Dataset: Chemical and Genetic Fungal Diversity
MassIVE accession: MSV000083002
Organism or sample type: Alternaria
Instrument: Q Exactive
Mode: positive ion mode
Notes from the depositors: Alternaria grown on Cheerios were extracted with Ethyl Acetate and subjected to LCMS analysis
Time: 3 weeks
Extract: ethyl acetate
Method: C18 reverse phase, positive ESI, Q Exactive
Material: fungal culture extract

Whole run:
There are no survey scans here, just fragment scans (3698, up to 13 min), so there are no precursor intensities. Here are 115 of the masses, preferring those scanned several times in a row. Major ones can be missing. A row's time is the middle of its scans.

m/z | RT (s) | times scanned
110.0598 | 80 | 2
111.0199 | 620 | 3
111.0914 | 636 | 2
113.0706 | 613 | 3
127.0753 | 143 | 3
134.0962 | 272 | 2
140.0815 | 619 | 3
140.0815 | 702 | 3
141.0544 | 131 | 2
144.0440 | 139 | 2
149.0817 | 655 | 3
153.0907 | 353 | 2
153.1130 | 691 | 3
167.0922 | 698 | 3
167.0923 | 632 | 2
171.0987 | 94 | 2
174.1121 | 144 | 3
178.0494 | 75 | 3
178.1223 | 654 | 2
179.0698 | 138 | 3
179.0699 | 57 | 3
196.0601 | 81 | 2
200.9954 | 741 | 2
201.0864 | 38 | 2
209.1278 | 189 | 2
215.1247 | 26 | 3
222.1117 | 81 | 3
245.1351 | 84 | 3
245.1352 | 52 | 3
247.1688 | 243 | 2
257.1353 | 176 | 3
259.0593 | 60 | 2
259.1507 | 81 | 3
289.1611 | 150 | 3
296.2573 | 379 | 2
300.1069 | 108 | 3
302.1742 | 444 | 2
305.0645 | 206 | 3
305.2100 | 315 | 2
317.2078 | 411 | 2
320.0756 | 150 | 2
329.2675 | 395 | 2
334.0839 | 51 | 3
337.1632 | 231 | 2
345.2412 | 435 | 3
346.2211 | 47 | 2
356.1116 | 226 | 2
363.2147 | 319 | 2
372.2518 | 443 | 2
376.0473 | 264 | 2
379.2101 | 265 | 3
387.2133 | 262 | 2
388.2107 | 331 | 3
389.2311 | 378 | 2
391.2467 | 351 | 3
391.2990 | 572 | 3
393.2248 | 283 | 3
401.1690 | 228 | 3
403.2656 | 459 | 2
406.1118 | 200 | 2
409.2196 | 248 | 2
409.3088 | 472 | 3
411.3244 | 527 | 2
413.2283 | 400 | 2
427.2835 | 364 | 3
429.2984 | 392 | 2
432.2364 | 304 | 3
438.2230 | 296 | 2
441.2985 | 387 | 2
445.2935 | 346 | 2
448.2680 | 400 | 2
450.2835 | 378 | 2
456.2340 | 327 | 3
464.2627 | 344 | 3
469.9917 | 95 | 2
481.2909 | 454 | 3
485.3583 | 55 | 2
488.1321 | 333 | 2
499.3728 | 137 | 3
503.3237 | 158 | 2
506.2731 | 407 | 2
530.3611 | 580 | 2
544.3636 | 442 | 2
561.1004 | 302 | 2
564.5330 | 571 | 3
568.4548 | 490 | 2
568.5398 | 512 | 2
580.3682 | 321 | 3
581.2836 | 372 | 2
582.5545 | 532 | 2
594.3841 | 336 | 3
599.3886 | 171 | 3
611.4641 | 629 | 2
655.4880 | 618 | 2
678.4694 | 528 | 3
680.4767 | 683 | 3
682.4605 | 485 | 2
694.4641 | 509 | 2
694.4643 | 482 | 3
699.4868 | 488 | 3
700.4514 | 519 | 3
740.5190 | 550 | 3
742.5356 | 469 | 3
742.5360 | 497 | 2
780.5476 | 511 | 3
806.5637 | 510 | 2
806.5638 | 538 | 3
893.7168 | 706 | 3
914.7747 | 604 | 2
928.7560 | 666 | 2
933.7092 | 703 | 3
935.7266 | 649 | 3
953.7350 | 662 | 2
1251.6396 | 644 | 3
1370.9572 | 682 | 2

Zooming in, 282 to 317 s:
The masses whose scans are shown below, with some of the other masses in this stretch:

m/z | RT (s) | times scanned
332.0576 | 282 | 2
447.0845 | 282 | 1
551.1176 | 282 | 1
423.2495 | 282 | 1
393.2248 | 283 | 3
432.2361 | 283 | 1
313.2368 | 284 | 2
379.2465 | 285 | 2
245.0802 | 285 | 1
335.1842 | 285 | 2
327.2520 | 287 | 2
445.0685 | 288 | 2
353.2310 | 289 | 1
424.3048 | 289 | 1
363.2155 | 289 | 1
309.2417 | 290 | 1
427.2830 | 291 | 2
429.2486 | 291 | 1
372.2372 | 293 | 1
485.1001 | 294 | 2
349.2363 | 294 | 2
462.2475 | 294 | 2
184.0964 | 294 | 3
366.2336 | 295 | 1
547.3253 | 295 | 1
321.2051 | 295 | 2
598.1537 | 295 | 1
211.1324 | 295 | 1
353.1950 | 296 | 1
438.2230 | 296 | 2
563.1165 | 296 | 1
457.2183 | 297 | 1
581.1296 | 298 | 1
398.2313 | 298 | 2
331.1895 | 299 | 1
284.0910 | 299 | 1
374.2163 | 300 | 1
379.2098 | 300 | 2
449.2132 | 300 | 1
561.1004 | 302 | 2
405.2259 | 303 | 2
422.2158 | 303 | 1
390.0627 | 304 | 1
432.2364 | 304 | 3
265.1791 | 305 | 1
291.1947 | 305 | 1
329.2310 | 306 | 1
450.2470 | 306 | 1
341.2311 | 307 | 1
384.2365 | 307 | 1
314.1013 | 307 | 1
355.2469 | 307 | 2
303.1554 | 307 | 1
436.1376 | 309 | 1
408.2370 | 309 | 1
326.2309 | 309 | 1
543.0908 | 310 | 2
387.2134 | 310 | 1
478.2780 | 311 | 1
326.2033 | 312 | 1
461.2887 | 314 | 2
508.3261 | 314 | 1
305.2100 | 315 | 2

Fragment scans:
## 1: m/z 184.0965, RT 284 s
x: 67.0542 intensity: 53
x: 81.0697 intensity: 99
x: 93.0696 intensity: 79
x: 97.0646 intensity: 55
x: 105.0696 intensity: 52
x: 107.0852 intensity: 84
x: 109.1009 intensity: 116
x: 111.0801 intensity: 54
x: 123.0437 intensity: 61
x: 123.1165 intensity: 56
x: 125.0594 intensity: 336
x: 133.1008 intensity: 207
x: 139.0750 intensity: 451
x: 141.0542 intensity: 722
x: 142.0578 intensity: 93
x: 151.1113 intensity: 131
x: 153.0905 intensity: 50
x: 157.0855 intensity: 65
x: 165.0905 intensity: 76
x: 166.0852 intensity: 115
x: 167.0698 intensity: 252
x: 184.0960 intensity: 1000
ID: The ion is C9H14NO3+.
Peaks: m/z 67.0542 C5H7+ (loss of C4H7NO3); m/z 81.0697 C6H9+ (loss of C3H5NO3); m/z 93.0696 C7H9+ (loss of C2H5NO3); m/z 97.0646 C6H9O+ (loss of C3H5NO2); m/z 105.0696 C8H9+ (loss of CH5NO3); m/z 107.0852 C8H11+ (loss of CH3NO3); m/z 109.1009 C8H13+ (loss of CHNO3); m/z 111.0801 C7H11O+ (loss of C2H3NO2); m/z 123.0437 C7H7O2+ (loss of C2H7NO); m/z 125.0594 C7H9O2+ (loss of C2H5NO); m/z 139.0750 C8H11O2+ (loss of CH3NO); m/z 141.0542 C7H9O3+ (loss of C2H5N); m/z 157.0855 C8H13O3+ (loss of HCN); m/z 166.0852 C9H12NO2+ (loss of H2O); m/z 167.0698 C9H11O3+ (loss of NH3); m/z 184.0960 precursor

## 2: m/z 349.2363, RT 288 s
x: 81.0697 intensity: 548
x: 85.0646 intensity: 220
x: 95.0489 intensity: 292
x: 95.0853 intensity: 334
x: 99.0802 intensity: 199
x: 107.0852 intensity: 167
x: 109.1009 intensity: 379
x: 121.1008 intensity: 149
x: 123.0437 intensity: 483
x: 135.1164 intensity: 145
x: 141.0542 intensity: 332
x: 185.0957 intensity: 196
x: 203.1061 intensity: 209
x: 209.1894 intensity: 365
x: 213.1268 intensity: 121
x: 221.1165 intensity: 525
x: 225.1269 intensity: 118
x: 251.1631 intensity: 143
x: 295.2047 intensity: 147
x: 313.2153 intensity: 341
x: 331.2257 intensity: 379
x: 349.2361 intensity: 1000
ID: The ion is C21H33O4+. Likely class: Prenol lipids.
Peaks: m/z 81.0697 C6H9+; m/z 85.0646 C5H9O+; m/z 95.0489 C6H7O+; m/z 95.0853 C7H11+; m/z 99.0802 C6H11O+; m/z 107.0852 C8H11+; m/z 109.1009 C8H13+; m/z 123.0437 C7H7O2+; m/z 135.1164 C10H15+; m/z 141.0542 C7H9O3+; m/z 185.0957 C13H13O+; m/z 203.1061 C13H15O2+ (loss of C8H18O2); m/z 209.1894 C14H25O+ (loss of C7H8O3); m/z 221.1165 C13H17O3+ (loss of C8H16O); m/z 251.1631 C15H23O3+ (loss of C6H10O); m/z 295.2047 C21H27O+ (loss of 3 H2O); m/z 313.2153 C21H29O2+ (loss of 2 H2O); m/z 331.2257 C21H31O3+ (loss of H2O); m/z 349.2361 precursor

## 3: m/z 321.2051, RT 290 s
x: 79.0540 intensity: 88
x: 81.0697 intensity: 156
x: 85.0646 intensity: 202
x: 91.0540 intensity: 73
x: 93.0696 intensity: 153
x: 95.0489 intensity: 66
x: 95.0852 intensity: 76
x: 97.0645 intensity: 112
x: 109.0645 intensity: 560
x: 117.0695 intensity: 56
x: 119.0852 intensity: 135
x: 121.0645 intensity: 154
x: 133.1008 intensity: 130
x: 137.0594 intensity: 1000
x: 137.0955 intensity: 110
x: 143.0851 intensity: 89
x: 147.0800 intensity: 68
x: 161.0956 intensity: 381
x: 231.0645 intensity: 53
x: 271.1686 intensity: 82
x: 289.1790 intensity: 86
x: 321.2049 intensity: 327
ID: The ion is C19H29O4+.
Peaks: m/z 79.0540 C6H7+; m/z 81.0697 C6H9+; m/z 85.0646 C5H9O+; m/z 91.0540 C7H7+; m/z 93.0696 C7H9+; m/z 95.0489 C6H7O+; m/z 95.0852 C7H11+; m/z 97.0645 C6H9O+; m/z 109.0645 C7H9O+; m/z 117.0695 C9H9+; m/z 119.0852 C9H11+; m/z 121.0645 C8H9O+; m/z 133.1008 C10H13+ (loss of C9H16O4); m/z 137.0594 C8H9O2+ (loss of C11H20O2); m/z 137.0955 C9H13O+ (loss of C10H16O3); m/z 143.0851 C11H11+ (loss of C8H18O4); m/z 147.0800 C10H11O+ (loss of C9H18O3); m/z 161.0956 C11H13O+ (loss of C8H16O3); m/z 271.1686 C18H23O2+; m/z 289.1790 C18H25O3+ (loss of CH4O); m/z 321.2049 precursor

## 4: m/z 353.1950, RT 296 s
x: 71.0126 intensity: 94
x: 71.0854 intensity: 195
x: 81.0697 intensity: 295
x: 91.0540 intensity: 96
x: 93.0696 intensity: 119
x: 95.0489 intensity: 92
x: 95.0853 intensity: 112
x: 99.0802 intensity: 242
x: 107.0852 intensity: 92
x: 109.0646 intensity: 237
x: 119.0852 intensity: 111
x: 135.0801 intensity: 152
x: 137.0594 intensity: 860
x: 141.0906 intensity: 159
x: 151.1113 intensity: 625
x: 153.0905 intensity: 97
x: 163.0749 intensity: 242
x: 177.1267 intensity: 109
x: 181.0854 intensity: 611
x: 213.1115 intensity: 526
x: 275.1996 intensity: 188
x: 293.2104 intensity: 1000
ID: Best ion formula, uncertain: C19H29O6+.
Peaks: m/z 71.0126 C3H3O2+; m/z 71.0854 C5H11+; m/z 81.0697 C6H9+; m/z 91.0540 C7H7+; m/z 93.0696 C7H9+; m/z 95.0489 C6H7O+; m/z 95.0853 C7H11+; m/z 99.0802 C6H11O+; m/z 107.0852 C8H11+; m/z 109.0646 C7H9O+; m/z 119.0852 C9H11+; m/z 135.0801 C9H11O+; m/z 137.0594 C8H9O2+; m/z 141.0906 C8H13O2+; m/z 151.1113 C10H15O+; m/z 153.0905 C9H13O2+; m/z 163.0749 C10H11O2+ (loss of C9H18O4); m/z 177.1267 C12H17O+ (loss of C7H12O5); m/z 181.0854 C10H13O3+ (loss of C9H16O3); m/z 213.1115 C11H17O4+ (loss of C8H12O2); m/z 275.1996 C18H27O2+ (loss of CH2O4)

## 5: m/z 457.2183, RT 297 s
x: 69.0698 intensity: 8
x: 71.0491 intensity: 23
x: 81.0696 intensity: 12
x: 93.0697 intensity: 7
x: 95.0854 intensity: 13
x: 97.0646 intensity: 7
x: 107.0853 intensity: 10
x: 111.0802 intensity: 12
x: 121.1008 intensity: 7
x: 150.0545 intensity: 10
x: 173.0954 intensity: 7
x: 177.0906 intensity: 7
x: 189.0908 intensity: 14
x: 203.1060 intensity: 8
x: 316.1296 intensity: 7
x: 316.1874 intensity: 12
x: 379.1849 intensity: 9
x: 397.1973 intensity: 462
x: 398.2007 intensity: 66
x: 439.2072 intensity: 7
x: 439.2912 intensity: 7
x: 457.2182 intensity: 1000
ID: Likely formula C24H34O7 ([M+Na]+, ion C24H34NaO7+).
Peaks: m/z 71.0491 C4H7O+; m/z 397.1973 C22H30NaO5+ (loss of C2H4O2); m/z 457.2182 precursor

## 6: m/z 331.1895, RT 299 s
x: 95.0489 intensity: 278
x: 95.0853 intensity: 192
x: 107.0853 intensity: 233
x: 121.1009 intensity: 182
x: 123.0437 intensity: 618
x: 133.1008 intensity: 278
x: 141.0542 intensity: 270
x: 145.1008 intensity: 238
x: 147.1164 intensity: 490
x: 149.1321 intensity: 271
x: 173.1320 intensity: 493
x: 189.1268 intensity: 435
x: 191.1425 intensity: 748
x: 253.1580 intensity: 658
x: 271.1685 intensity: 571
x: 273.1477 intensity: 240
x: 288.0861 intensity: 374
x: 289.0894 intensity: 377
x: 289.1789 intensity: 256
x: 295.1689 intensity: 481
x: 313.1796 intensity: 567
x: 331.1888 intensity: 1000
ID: The ion is C20H27O4+.
Peaks: m/z 95.0489 C6H7O+; m/z 95.0853 C7H11+; m/z 107.0853 C8H11+; m/z 123.0437 C7H7O2+; m/z 133.1008 C10H13+ (loss of C10H14O4); m/z 141.0542 C7H9O3+ (loss of C13H18O); m/z 145.1008 C11H13+ (loss of C9H14O4); m/z 147.1164 C11H15+ (loss of C9H12O4); m/z 149.1321 C11H17+ (loss of C9H10O4); m/z 173.1320 C13H17+ (loss of C7H10O4); m/z 189.1268 C13H17O+ (loss of C7H10O3); m/z 191.1425 C13H19O+ (loss of C7H8O3); m/z 253.1580 C18H21O+ (loss of C2H6O3); m/z 271.1685 C18H23O2+ (loss of C2H4O2); m/z 273.1477 C17H21O3+ (loss of C3H6O); m/z 289.1789 C18H25O3+ (loss of C2H2O); m/z 295.1689 C20H23O2+ (loss of 2 H2O); m/z 313.1796 C20H25O3+ (loss of H2O); m/z 331.1888 precursor

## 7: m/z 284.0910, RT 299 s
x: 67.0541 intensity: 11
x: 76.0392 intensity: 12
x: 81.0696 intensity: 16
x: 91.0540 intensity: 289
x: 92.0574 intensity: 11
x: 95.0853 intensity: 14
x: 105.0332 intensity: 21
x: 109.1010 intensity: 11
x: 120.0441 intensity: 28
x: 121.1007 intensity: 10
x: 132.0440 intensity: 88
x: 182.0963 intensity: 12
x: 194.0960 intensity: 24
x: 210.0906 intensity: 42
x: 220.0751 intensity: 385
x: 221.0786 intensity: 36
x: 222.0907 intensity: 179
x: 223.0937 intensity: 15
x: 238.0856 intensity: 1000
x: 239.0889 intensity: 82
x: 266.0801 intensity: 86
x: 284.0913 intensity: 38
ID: Likely formula C16H13NO4 ([M+H]+, ion C16H14NO4+).
Peaks: m/z 91.0540 C7H7+ (loss of C9H7NO4); m/z 132.0440 C8H6NO+ (loss of C8H8O3); m/z 210.0906 C14H12NO+ (loss of C2H2O3); m/z 220.0751 C15H10NO+ (loss of CH2O2 + H2O); m/z 222.0907 C15H12NO+ (loss of CH2O3); m/z 238.0856 C15H12NO2+ (loss of CH2O2); m/z 266.0801 C16H12NO3+ (loss of H2O); m/z 284.0913 precursor

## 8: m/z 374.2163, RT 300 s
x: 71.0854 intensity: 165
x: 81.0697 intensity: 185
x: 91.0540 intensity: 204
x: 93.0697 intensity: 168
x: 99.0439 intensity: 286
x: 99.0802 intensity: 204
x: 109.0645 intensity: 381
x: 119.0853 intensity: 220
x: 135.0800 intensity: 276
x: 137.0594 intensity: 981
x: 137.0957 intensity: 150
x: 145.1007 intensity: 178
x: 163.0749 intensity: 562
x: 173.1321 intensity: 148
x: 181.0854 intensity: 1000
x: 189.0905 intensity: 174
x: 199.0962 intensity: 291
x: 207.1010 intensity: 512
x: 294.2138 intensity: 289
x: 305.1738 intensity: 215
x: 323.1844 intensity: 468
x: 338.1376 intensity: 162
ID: The ion is C18H32NO7+.
Peaks: m/z 71.0854 C5H11+; m/z 81.0697 C6H9+; m/z 91.0540 C7H7+; m/z 93.0697 C7H9+; m/z 99.0439 C5H7O2+; m/z 99.0802 C6H11O+; m/z 109.0645 C7H9O+; m/z 119.0853 C9H11+; m/z 135.0800 C9H11O+; m/z 137.0594 C8H9O2+; m/z 137.0957 C9H13O+; m/z 145.1007 C11H13+; m/z 163.0749 C10H11O2+; m/z 173.1321 C13H17+; m/z 181.0854 C10H13O3+ (loss of C8H19NO4); m/z 189.0905 C12H13O2+; m/z 199.0962 C10H15O4+ (loss of C8H17NO3)

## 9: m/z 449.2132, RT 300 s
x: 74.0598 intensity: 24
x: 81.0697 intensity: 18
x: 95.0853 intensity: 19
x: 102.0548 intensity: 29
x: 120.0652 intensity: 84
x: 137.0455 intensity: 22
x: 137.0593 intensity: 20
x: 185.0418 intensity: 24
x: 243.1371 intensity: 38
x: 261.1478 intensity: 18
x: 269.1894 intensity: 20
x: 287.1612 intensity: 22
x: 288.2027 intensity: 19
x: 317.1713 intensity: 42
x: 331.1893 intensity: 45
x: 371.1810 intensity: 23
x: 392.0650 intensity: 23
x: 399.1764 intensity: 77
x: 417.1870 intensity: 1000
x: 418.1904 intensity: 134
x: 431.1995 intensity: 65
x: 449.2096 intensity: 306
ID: Likely formula C22H34O8 ([M+Na]+, ion C22H34NaO8+).
Peaks: m/z 317.1713 C17H26NaO4+ (loss of C5H8O4); m/z 331.1893 C20H27O4+; m/z 417.1870 C21H30NaO7+ (loss of CH4O); m/z 449.2096 precursor

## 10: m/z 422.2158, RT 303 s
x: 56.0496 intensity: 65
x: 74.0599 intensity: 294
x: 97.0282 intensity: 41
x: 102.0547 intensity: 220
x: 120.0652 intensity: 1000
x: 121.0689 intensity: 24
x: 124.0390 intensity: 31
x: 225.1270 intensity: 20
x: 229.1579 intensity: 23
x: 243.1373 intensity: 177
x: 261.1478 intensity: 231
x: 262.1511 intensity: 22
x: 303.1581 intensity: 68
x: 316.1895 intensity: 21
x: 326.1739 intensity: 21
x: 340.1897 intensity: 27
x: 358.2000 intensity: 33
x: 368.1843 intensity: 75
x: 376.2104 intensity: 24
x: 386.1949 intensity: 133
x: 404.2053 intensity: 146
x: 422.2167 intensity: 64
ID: Likely formula C22H31NO7 ([M+H]+, ion C22H32NO7+). Likely class: Carboxylic acids and derivatives.
Peaks: m/z 56.0496 C3H6N+; m/z 74.0599 C3H8NO+; m/z 97.0282 C5H5O2+; m/z 102.0547 C4H8NO2+; m/z 120.0652 C4H10NO3+; m/z 243.1373 C16H19O2+ (loss of C6H13NO5); m/z 261.1478 C16H21O3+ (loss of C6H11NO4); m/z 303.1581 C18H23O4+ (loss of C4H9NO3); m/z 368.1843 C22H26NO4+ (loss of 3 H2O); m/z 386.1949 C22H28NO5+ (loss of 2 H2O); m/z 404.2053 C22H30NO6+ (loss of H2O); m/z 422.2167 precursor

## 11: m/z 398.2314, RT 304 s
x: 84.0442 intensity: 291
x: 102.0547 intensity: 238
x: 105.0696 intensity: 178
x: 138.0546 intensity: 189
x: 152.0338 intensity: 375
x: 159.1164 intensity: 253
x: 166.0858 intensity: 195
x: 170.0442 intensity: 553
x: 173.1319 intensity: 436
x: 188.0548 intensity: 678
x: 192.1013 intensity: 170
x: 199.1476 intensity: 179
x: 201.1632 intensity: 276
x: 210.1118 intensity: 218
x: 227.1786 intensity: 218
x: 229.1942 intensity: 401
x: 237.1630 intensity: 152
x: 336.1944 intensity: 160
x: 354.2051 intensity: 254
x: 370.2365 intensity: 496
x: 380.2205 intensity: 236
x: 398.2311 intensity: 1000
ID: Likely formula C24H31NO4 ([M+H]+, ion C24H32NO4+). Likely class: Pyrrolines.
Peaks: m/z 84.0442 C4H6NO+; m/z 102.0547 C4H8NO2+; m/z 105.0696 C8H9+; m/z 138.0546 C7H8NO2+; m/z 152.0338 C7H6NO3+; m/z 159.1164 C12H15+; m/z 166.0858 C9H12NO2+; m/z 170.0442 C7H8NO4+; m/z 173.1319 C13H17+; m/z 192.1013 C11H14NO2+; m/z 199.1476 C15H19+ (loss of C9H13NO4); m/z 201.1632 C15H21+ (loss of C9H11NO4); m/z 210.1118 C11H16NO3+ (loss of C13H16O); m/z 227.1786 C17H23+ (loss of C7H9NO4); m/z 229.1942 C17H25+ (loss of C7H7NO4); m/z 237.1630 C18H21+ (loss of C6H11NO4); m/z 336.1944 C22H26NO2+ (loss of C2H6O2); m/z 354.2051 C22H28NO3+ (loss of C2H4O); m/z 370.2365 C23H32NO3+ (loss of CO); m/z 380.2205 C24H30NO3+ (loss of H2O); m/z 398.2311 precursor
Ranked candidates for C24H31NO4 [M+H]+: Altercrasin E, CC=CC1C=C2C=CC3CC(C)CCC3C2(C)C(=O)C12C(=O)NC(C(C)O)C2=O, p=0.15; CC=CC=CC1C=CC2CC(C)C=CC2C1(C)C(O)=C1C(=O)NC(C(C)O)C1=O (in silico), p=0.10; other, p=0.75

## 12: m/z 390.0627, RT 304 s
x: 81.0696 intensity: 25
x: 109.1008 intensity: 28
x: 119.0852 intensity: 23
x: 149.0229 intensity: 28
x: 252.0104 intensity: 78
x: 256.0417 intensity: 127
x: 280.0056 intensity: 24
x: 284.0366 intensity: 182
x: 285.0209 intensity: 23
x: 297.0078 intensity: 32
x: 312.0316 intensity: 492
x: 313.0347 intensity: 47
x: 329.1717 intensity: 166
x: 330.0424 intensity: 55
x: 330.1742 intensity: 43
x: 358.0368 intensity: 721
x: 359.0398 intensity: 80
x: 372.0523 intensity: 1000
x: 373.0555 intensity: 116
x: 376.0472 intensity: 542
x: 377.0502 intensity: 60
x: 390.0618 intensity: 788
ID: Likely formula C18H15NO7S ([M+H]+, ion C18H16NO7S+).
Peaks: m/z 256.0417 C14H10NO2S+ (loss of C4H6O5); m/z 284.0366 C15H10NO3S+ (loss of C3H6O4); m/z 312.0316 C16H10NO4S+ (loss of C2H6O3); m/z 330.0424 C16H12NO5S+ (loss of C2H4O2); m/z 358.0368 C17H12NO6S+ (loss of CH4O); m/z 372.0523 C18H14NO6S+ (loss of H2O); m/z 376.0472 C17H14NO7S+ (loss of CH2); m/z 390.0618 precursor

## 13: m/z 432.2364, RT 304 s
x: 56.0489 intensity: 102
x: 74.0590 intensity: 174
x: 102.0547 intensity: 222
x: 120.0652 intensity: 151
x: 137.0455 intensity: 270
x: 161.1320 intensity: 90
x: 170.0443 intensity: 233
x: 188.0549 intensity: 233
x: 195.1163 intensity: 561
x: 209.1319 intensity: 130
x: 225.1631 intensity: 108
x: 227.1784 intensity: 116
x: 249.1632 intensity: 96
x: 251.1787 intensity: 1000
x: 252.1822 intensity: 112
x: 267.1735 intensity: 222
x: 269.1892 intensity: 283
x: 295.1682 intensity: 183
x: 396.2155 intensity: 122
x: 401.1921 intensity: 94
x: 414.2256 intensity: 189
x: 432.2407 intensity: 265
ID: Likely formula C24H33NO6 ([M+H]+, ion C24H34NO6+). A better scan would help confirm this.
Peaks: m/z 56.0489 C3H6N+; m/z 74.0590 C3H8NO+; m/z 102.0547 C4H8NO2+; m/z 120.0652 C4H10NO3+; m/z 161.1320 C12H17+; m/z 170.0443 C7H8NO4+; m/z 188.0549 C7H10NO5+; m/z 195.1163 C15H15+; m/z 209.1319 C16H17+; m/z 225.1631 C17H21+; m/z 227.1784 C17H23+; m/z 249.1632 C19H21+ (loss of C5H13NO6); m/z 251.1787 C19H23+ (loss of C5H11NO6); m/z 267.1735 C19H23O+ (loss of C5H11NO5); m/z 269.1892 C19H25O+ (loss of C5H9NO5); m/z 295.1682 C20H23O2+ (loss of C4H11NO4); m/z 396.2155 C24H30NO4+ (loss of 2 H2O); m/z 414.2256 C24H32NO5+ (loss of H2O); m/z 432.2407 precursor

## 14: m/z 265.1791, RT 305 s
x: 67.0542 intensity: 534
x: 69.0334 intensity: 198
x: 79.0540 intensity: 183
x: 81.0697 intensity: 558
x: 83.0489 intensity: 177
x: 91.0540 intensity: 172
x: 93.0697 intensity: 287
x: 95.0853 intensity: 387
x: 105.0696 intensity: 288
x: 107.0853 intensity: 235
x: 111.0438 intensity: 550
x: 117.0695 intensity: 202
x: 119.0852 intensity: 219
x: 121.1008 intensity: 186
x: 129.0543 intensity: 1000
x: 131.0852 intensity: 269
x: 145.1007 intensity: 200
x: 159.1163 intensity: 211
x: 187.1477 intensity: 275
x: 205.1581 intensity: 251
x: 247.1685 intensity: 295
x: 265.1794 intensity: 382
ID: The ion is C16H25O3+.
Peaks: m/z 67.0542 C5H7+ (loss of C11H18O3); m/z 69.0334 C4H5O+ (loss of C12H20O2); m/z 79.0540 C6H7+ (loss of C10H18O3); m/z 81.0697 C6H9+ (loss of C10H16O3); m/z 83.0489 C5H7O+ (loss of C11H18O2); m/z 91.0540 C7H7+ (loss of C9H18O3); m/z 93.0697 C7H9+ (loss of C9H16O3); m/z 95.0853 C7H11+ (loss of C9H14O3); m/z 105.0696 C8H9+ (loss of C8H16O3); m/z 107.0853 C8H11+ (loss of C8H14O3); m/z 111.0438 C6H7O2+ (loss of C10H18O); m/z 117.0695 C9H9+ (loss of C7H16O3); m/z 119.0852 C9H11+ (loss of C7H14O3); m/z 129.0543 C6H9O3+ (loss of C10H16); m/z 131.0852 C10H11+ (loss of C6H14O3); m/z 145.1007 C11H13+ (loss of C5H12O3); m/z 159.1163 C12H15+ (loss of C4H10O3); m/z 187.1477 C14H19+ (loss of C2H6O3); m/z 205.1581 C14H21O+ (loss of C2H4O2); m/z 247.1685 C16H23O2+ (loss of H2O); m/z 265.1794 precursor

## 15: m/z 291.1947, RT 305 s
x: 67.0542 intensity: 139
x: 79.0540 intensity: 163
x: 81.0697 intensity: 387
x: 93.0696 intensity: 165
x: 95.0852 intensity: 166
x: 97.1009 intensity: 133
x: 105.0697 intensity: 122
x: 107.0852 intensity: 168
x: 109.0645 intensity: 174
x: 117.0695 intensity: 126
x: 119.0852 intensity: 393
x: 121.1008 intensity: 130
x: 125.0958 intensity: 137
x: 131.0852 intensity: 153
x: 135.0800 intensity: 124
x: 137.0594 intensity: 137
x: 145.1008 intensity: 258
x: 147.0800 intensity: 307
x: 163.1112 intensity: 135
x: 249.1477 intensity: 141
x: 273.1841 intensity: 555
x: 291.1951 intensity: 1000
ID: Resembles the [M+H-2H2O]+ spectrum of FA 18:2;O3 (m/z 293.2111); the precursor differs by -H2. Ion formula C18H27O3+. The formula is firmer than the structure.
Peaks: m/z 67.0542 C5H7+; m/z 79.0540 C6H7+; m/z 81.0697 C6H9+; m/z 93.0696 C7H9+ (loss of C11H18O3); m/z 95.0852 C7H11+ (loss of C11H16O3); m/z 97.1009 C7H13+ (loss of C11H14O3); m/z 105.0697 C8H9+ (loss of C10H18O3); m/z 107.0852 C8H11+ (loss of C10H16O3); m/z 109.0645 C7H9O+ (loss of C11H18O2); m/z 117.0695 C9H9+ (loss of C9H18O3); m/z 119.0852 C9H11+ (loss of C9H16O3); m/z 125.0958 C8H13O+ (loss of C10H14O2); m/z 131.0852 C10H11+ (loss of C8H16O3); m/z 135.0800 C9H11O+ (loss of C9H16O2); m/z 145.1008 C11H13+ (loss of C7H14O3); m/z 147.0800 C10H11O+ (loss of C8H16O2); m/z 163.1112 C11H15O+ (loss of C7H12O2); m/z 273.1841 C18H25O2+ (loss of H2O); m/z 291.1951 precursor

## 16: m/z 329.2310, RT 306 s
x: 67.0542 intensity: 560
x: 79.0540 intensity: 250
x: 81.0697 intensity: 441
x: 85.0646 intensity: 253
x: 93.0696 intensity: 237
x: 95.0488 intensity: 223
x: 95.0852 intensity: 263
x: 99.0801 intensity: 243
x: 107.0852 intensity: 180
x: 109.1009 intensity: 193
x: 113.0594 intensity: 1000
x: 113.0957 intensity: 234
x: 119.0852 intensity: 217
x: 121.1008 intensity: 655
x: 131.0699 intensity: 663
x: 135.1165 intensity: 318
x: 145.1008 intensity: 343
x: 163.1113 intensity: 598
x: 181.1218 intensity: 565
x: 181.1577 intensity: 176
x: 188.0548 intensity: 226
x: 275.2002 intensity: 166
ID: Likely formula C18H32O5 ([M+H]+, ion C18H33O5+).
Peaks: m/z 67.0542 C5H7+; m/z 79.0540 C6H7+; m/z 81.0697 C6H9+; m/z 85.0646 C5H9O+; m/z 93.0696 C7H9+; m/z 95.0488 C6H7O+; m/z 95.0852 C7H11+; m/z 99.0801 C6H11O+; m/z 107.0852 C8H11+; m/z 109.1009 C8H13+; m/z 113.0594 C6H9O2+; m/z 113.0957 C7H13O+; m/z 119.0852 C9H11+; m/z 131.0699 C6H11O3+ (loss of C12H22O2); m/z 135.1165 C10H15+ (loss of C8H18O5); m/z 145.1008 C11H13+; m/z 163.1113 C11H15O+; m/z 181.1218 C11H17O2+ (loss of C7H16O3); m/z 181.1577 C12H21O+ (loss of C6H12O4); m/z 275.2002 C18H27O2+ (loss of 3 H2O)

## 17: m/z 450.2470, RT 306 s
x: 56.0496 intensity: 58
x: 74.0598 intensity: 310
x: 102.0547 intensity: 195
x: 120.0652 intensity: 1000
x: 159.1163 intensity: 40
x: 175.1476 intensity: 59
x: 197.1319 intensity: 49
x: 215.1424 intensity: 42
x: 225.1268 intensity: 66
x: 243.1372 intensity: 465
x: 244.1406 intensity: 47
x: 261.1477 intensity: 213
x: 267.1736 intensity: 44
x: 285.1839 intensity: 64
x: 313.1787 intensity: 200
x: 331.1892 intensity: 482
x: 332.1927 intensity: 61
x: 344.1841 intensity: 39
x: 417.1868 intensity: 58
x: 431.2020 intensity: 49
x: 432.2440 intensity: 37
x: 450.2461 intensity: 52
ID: The ion is C24H36NO7+.
Peaks: m/z 56.0496 C3H6N+; m/z 74.0598 C3H8NO+; m/z 102.0547 C4H8NO2+; m/z 120.0652 C4H10NO3+; m/z 159.1163 C12H15+; m/z 175.1476 C13H19+; m/z 197.1319 C15H17+; m/z 215.1424 C15H19O+; m/z 225.1268 C16H17O+; m/z 243.1372 C16H19O2+; m/z 261.1477 C16H21O3+ (loss of C8H15NO4); m/z 267.1736 C19H23O+ (loss of C5H13NO6); m/z 285.1839 C19H25O2+ (loss of C5H11NO5); m/z 313.1787 C20H25O3+ (loss of C4H11NO4); m/z 331.1892 C20H27O4+ (loss of C4H9NO3); m/z 450.2461 precursor

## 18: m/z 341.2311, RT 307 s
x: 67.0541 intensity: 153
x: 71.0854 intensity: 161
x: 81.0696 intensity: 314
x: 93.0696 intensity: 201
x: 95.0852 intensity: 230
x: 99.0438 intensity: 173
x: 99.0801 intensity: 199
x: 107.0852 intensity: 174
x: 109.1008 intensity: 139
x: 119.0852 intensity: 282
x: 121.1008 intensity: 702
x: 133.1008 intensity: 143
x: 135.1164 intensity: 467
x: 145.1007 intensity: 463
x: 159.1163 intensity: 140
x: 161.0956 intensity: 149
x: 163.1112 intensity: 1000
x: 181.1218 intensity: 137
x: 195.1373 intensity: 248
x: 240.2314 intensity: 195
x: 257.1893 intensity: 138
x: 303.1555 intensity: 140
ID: Best ion formula, uncertain: C19H33O5+.
Peaks: m/z 67.0541 C5H7+; m/z 71.0854 C5H11+; m/z 81.0696 C6H9+; m/z 93.0696 C7H9+; m/z 95.0852 C7H11+; m/z 99.0438 C5H7O2+; m/z 99.0801 C6H11O+; m/z 107.0852 C8H11+; m/z 109.1008 C8H13+; m/z 119.0852 C9H11+; m/z 133.1008 C10H13+; m/z 135.1164 C10H15+; m/z 145.1007 C11H13+; m/z 159.1163 C12H15+; m/z 161.0956 C11H13O+; m/z 163.1112 C11H15O+ (loss of C8H18O4); m/z 181.1218 C11H17O2+ (loss of C8H16O3); m/z 195.1373 C12H19O2+ (loss of C7H14O3); m/z 257.1893 C18H25O+

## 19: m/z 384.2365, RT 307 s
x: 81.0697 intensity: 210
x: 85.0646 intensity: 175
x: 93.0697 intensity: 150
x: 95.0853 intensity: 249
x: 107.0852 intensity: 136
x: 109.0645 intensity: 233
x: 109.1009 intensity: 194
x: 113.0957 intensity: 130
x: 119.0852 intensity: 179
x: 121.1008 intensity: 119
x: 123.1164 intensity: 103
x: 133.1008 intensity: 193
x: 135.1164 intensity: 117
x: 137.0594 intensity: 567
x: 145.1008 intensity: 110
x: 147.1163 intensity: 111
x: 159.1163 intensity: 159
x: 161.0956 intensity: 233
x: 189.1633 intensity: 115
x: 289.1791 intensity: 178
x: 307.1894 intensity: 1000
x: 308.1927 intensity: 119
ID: Likely formula C20H30O6 ([M+NH4]+, ion C20H34NO6+).
Peaks: m/z 81.0697 C6H9+; m/z 85.0646 C5H9O+; m/z 93.0697 C7H9+; m/z 95.0853 C7H11+; m/z 107.0852 C8H11+; m/z 109.0645 C7H9O+; m/z 109.1009 C8H13+; m/z 113.0957 C7H13O+; m/z 119.0852 C9H11+; m/z 123.1164 C9H15+; m/z 133.1008 C10H13+; m/z 135.1164 C10H15+; m/z 137.0594 C8H9O2+; m/z 145.1008 C11H13+; m/z 147.1163 C11H15+; m/z 159.1163 C12H15+; m/z 161.0956 C11H13O+; m/z 189.1633 C14H21+ (loss of C6H13NO6); m/z 289.1791 C18H25O3+; m/z 307.1894 C18H27O4+ (loss of C2H7NO2)

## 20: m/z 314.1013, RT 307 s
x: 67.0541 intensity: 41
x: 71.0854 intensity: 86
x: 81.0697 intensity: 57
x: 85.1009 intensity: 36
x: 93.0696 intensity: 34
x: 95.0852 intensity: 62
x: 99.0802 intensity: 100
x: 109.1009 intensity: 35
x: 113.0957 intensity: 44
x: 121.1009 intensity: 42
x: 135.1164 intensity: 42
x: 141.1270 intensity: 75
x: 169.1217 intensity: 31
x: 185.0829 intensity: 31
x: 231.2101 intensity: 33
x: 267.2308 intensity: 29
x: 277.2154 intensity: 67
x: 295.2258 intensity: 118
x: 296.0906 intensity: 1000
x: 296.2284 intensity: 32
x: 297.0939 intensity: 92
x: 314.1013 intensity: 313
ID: Likely formula C17H15NO5 ([M+H]+, ion C17H16NO5+).
Peaks: m/z 67.0541 C5H7+; m/z 81.0697 C6H9+; m/z 95.0852 C7H11+; m/z 296.0906 C17H14NO4+ (loss of H2O); m/z 314.1013 precursor

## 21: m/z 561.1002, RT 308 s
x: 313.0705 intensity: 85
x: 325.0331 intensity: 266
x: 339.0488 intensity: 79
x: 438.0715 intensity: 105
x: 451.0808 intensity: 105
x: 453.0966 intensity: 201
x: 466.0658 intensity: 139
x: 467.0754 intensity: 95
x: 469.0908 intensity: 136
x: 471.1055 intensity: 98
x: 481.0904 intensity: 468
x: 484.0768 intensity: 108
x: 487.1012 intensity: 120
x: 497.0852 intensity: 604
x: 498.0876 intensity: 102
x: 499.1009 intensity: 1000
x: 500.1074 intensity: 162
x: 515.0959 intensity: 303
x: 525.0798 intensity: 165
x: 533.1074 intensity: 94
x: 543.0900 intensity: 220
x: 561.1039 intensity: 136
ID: Likely formula C29H20O12 ([M+H]+, ion C29H21O12+).
Peaks: m/z 313.0705 C17H13O6+; m/z 325.0331 C17H9O7+; m/z 339.0488 C18H11O7+; m/z 438.0715 C26H14O7+•; m/z 451.0808 C27H15O7+ (loss of C2H6O5); m/z 453.0966 C27H17O7+ (loss of C2H4O5); m/z 466.0658 C27H14O8+•; m/z 467.0754 C27H15O8+ (loss of C2H6O4); m/z 469.0908 C27H17O8+ (loss of C2H4O4); m/z 471.1055 C27H19O8+ (loss of C2H2O4); m/z 481.0904 C28H17O8+ (loss of CH4O4); m/z 484.0768 C27H16O9+•; m/z 487.1012 C27H19O9+ (loss of C2H2O3); m/z 497.0852 C28H17O9+ (loss of CH2O2 + H2O); m/z 499.1009 C28H19O9+ (loss of CH2O3); m/z 500.1074 C28H20O9+•; m/z 515.0959 C28H19O10+ (loss of CH2O2); m/z 525.0798 C29H17O10+ (loss of 2 H2O); m/z 533.1074 C28H21O11+ (loss of CO); m/z 543.0900 C29H19O11+ (loss of H2O); m/z 561.1039 precursor
Ranked candidates for C29H20O12 [M+H]+: Verrulactone E, COc1cc(O)c2c(c1)C1=CC(=O)C3(O)c4c(OC)cc(O)c5c(=O)oc6cc(O)c(O)c(c6c45)C3C1(C)OC2=O, p=0.08; Alternarlactone B, COc1cc(O)c2c(c1)C1=CC(=O)C3(O)Oc4c(O)cc5oc(=O)c6c(O)cc(OC)cc6c5c4C3C1(C)OC2=O, p=0.03; other, p=0.89

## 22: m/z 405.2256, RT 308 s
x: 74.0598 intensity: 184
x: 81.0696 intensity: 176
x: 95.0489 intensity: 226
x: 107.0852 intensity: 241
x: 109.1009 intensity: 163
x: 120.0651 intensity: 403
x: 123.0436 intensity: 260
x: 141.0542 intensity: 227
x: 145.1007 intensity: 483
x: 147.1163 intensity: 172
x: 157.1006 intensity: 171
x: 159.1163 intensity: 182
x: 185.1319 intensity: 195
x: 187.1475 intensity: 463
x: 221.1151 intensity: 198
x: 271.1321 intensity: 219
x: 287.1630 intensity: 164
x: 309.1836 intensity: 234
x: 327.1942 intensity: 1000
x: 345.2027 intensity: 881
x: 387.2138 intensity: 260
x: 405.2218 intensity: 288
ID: Likely formula C23H32O6 ([M+H]+, ion C23H33O6+).
Peaks: m/z 81.0696 C6H9+; m/z 95.0489 C6H7O+; m/z 107.0852 C8H11+; m/z 109.1009 C8H13+; m/z 123.0436 C7H7O2+; m/z 141.0542 C7H9O3+; m/z 145.1007 C11H13+; m/z 147.1163 C11H15+; m/z 157.1006 C12H13+; m/z 159.1163 C12H15+; m/z 185.1319 C14H17+; m/z 187.1475 C14H19+; m/z 271.1321 C17H19O3+ (loss of C6H14O3); m/z 287.1630 C18H23O3+ (loss of C5H10O3); m/z 309.1836 C21H25O2+; m/z 327.1942 C21H27O3+ (loss of C2H6O3); m/z 405.2218 precursor

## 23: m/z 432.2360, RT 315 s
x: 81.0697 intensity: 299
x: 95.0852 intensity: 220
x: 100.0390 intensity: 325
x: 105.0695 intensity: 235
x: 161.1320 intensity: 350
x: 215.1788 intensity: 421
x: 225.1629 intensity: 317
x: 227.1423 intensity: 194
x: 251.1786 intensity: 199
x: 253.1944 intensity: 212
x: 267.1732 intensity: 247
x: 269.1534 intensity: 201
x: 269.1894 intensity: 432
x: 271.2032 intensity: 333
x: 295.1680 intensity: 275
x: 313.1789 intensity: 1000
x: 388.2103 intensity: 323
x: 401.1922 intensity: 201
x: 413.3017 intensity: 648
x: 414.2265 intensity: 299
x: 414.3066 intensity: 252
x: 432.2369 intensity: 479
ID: The ion is C24H34NO6+. A better scan would help confirm this.
Peaks: m/z 81.0697 C6H9+; m/z 95.0852 C7H11+; m/z 100.0390 C4H6NO2+; m/z 105.0695 C8H9+; m/z 161.1320 C12H17+; m/z 215.1788 C16H23+; m/z 225.1629 C17H21+; m/z 227.1423 C16H19O+; m/z 251.1786 C19H23+ (loss of C5H11NO6); m/z 253.1944 C19H25+ (loss of C5H9NO6); m/z 267.1732 C19H23O+ (loss of C5H11NO5); m/z 269.1534 C18H21O2+ (loss of C6H13NO4); m/z 269.1894 C19H25O+ (loss of C5H9NO5); m/z 295.1680 C20H23O2+ (loss of C4H11NO4); m/z 313.1789 C20H25O3+ (loss of C4H9NO3); m/z 388.2103 C22H30NO5+ (loss of C2H4O); m/z 414.2265 C24H32NO5+ (loss of H2O); m/z 432.2369 precursor

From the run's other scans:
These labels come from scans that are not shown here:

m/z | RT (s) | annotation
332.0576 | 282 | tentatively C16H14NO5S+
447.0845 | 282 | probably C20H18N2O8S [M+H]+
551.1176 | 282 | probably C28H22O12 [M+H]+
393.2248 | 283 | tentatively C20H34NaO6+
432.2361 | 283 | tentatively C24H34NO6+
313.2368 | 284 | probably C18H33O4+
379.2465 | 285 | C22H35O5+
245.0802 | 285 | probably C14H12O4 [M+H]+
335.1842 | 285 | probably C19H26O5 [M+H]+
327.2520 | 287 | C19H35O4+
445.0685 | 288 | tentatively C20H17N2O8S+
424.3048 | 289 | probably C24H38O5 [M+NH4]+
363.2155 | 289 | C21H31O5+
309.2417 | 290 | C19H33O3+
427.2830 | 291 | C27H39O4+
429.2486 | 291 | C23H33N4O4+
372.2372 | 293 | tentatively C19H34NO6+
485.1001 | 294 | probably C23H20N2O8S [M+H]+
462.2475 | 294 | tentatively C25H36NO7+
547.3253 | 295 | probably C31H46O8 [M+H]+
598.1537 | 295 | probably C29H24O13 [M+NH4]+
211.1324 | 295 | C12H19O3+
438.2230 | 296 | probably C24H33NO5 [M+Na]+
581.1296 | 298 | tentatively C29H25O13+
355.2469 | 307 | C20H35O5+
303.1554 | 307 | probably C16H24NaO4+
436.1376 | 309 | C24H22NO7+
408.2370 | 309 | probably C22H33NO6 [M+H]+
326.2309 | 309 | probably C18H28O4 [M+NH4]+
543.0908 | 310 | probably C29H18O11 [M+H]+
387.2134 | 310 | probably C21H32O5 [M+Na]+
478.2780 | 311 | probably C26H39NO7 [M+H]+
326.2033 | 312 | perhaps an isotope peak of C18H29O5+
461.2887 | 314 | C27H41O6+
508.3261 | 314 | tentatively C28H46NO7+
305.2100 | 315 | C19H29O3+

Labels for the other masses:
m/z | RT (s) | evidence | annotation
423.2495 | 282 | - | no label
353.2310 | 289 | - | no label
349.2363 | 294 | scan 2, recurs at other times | C21H33O4+ (perhaps background, or a peak's tail)
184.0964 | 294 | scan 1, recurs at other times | C9H14NO3+ (perhaps background, or a peak's tail)
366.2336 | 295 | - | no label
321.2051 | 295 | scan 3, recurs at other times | C19H29O4+ (perhaps background, or a peak's tail)
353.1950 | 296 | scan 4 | tentatively C19H29O6+
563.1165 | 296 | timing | probably [M+H-H2O]+ of the molecule that gives 598.1537 (C29H24O13)
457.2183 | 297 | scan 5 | probably C24H34O7 [M+Na]+
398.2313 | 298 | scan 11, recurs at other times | probably C24H31NO4 [M+H]+ (perhaps background, or a peak's tail)
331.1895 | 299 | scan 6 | C20H27O4+
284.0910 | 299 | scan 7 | probably C16H13NO4 [M+H]+
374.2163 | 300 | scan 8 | C18H32NO7+
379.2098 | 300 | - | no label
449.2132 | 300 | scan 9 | probably C22H34O8 [M+Na]+
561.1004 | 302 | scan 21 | probably C29H20O12 [M+H]+
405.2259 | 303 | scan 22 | probably C23H32O6 [M+H]+
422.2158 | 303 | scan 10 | probably C22H31NO7 [M+H]+
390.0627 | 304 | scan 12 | probably C18H15NO7S [M+H]+
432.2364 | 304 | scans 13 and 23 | probably C24H33NO6 [M+H]+
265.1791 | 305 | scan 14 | C16H25O3+
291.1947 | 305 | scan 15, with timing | probably [M+H-H2O]+ of the molecule that gives 326.2309 (C18H28O4)
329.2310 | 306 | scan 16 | probably C18H32O5 [M+H]+
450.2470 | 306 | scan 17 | C24H36NO7+
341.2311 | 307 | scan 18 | tentatively C19H33O5+
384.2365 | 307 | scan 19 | probably C20H30O6 [M+NH4]+
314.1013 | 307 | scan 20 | probably C17H15NO5 [M+H]+

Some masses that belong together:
- At 295 s, 2 masses probably come from one molecule, C29H24O13: 598.1537 [M+NH4]+ and 563.1165 [M+H-H2O]+.
- At 309 s, 2 masses probably come from one molecule, C18H28O4: 326.2309 [M+NH4]+ and 291.1947 [M+H-H2O]+.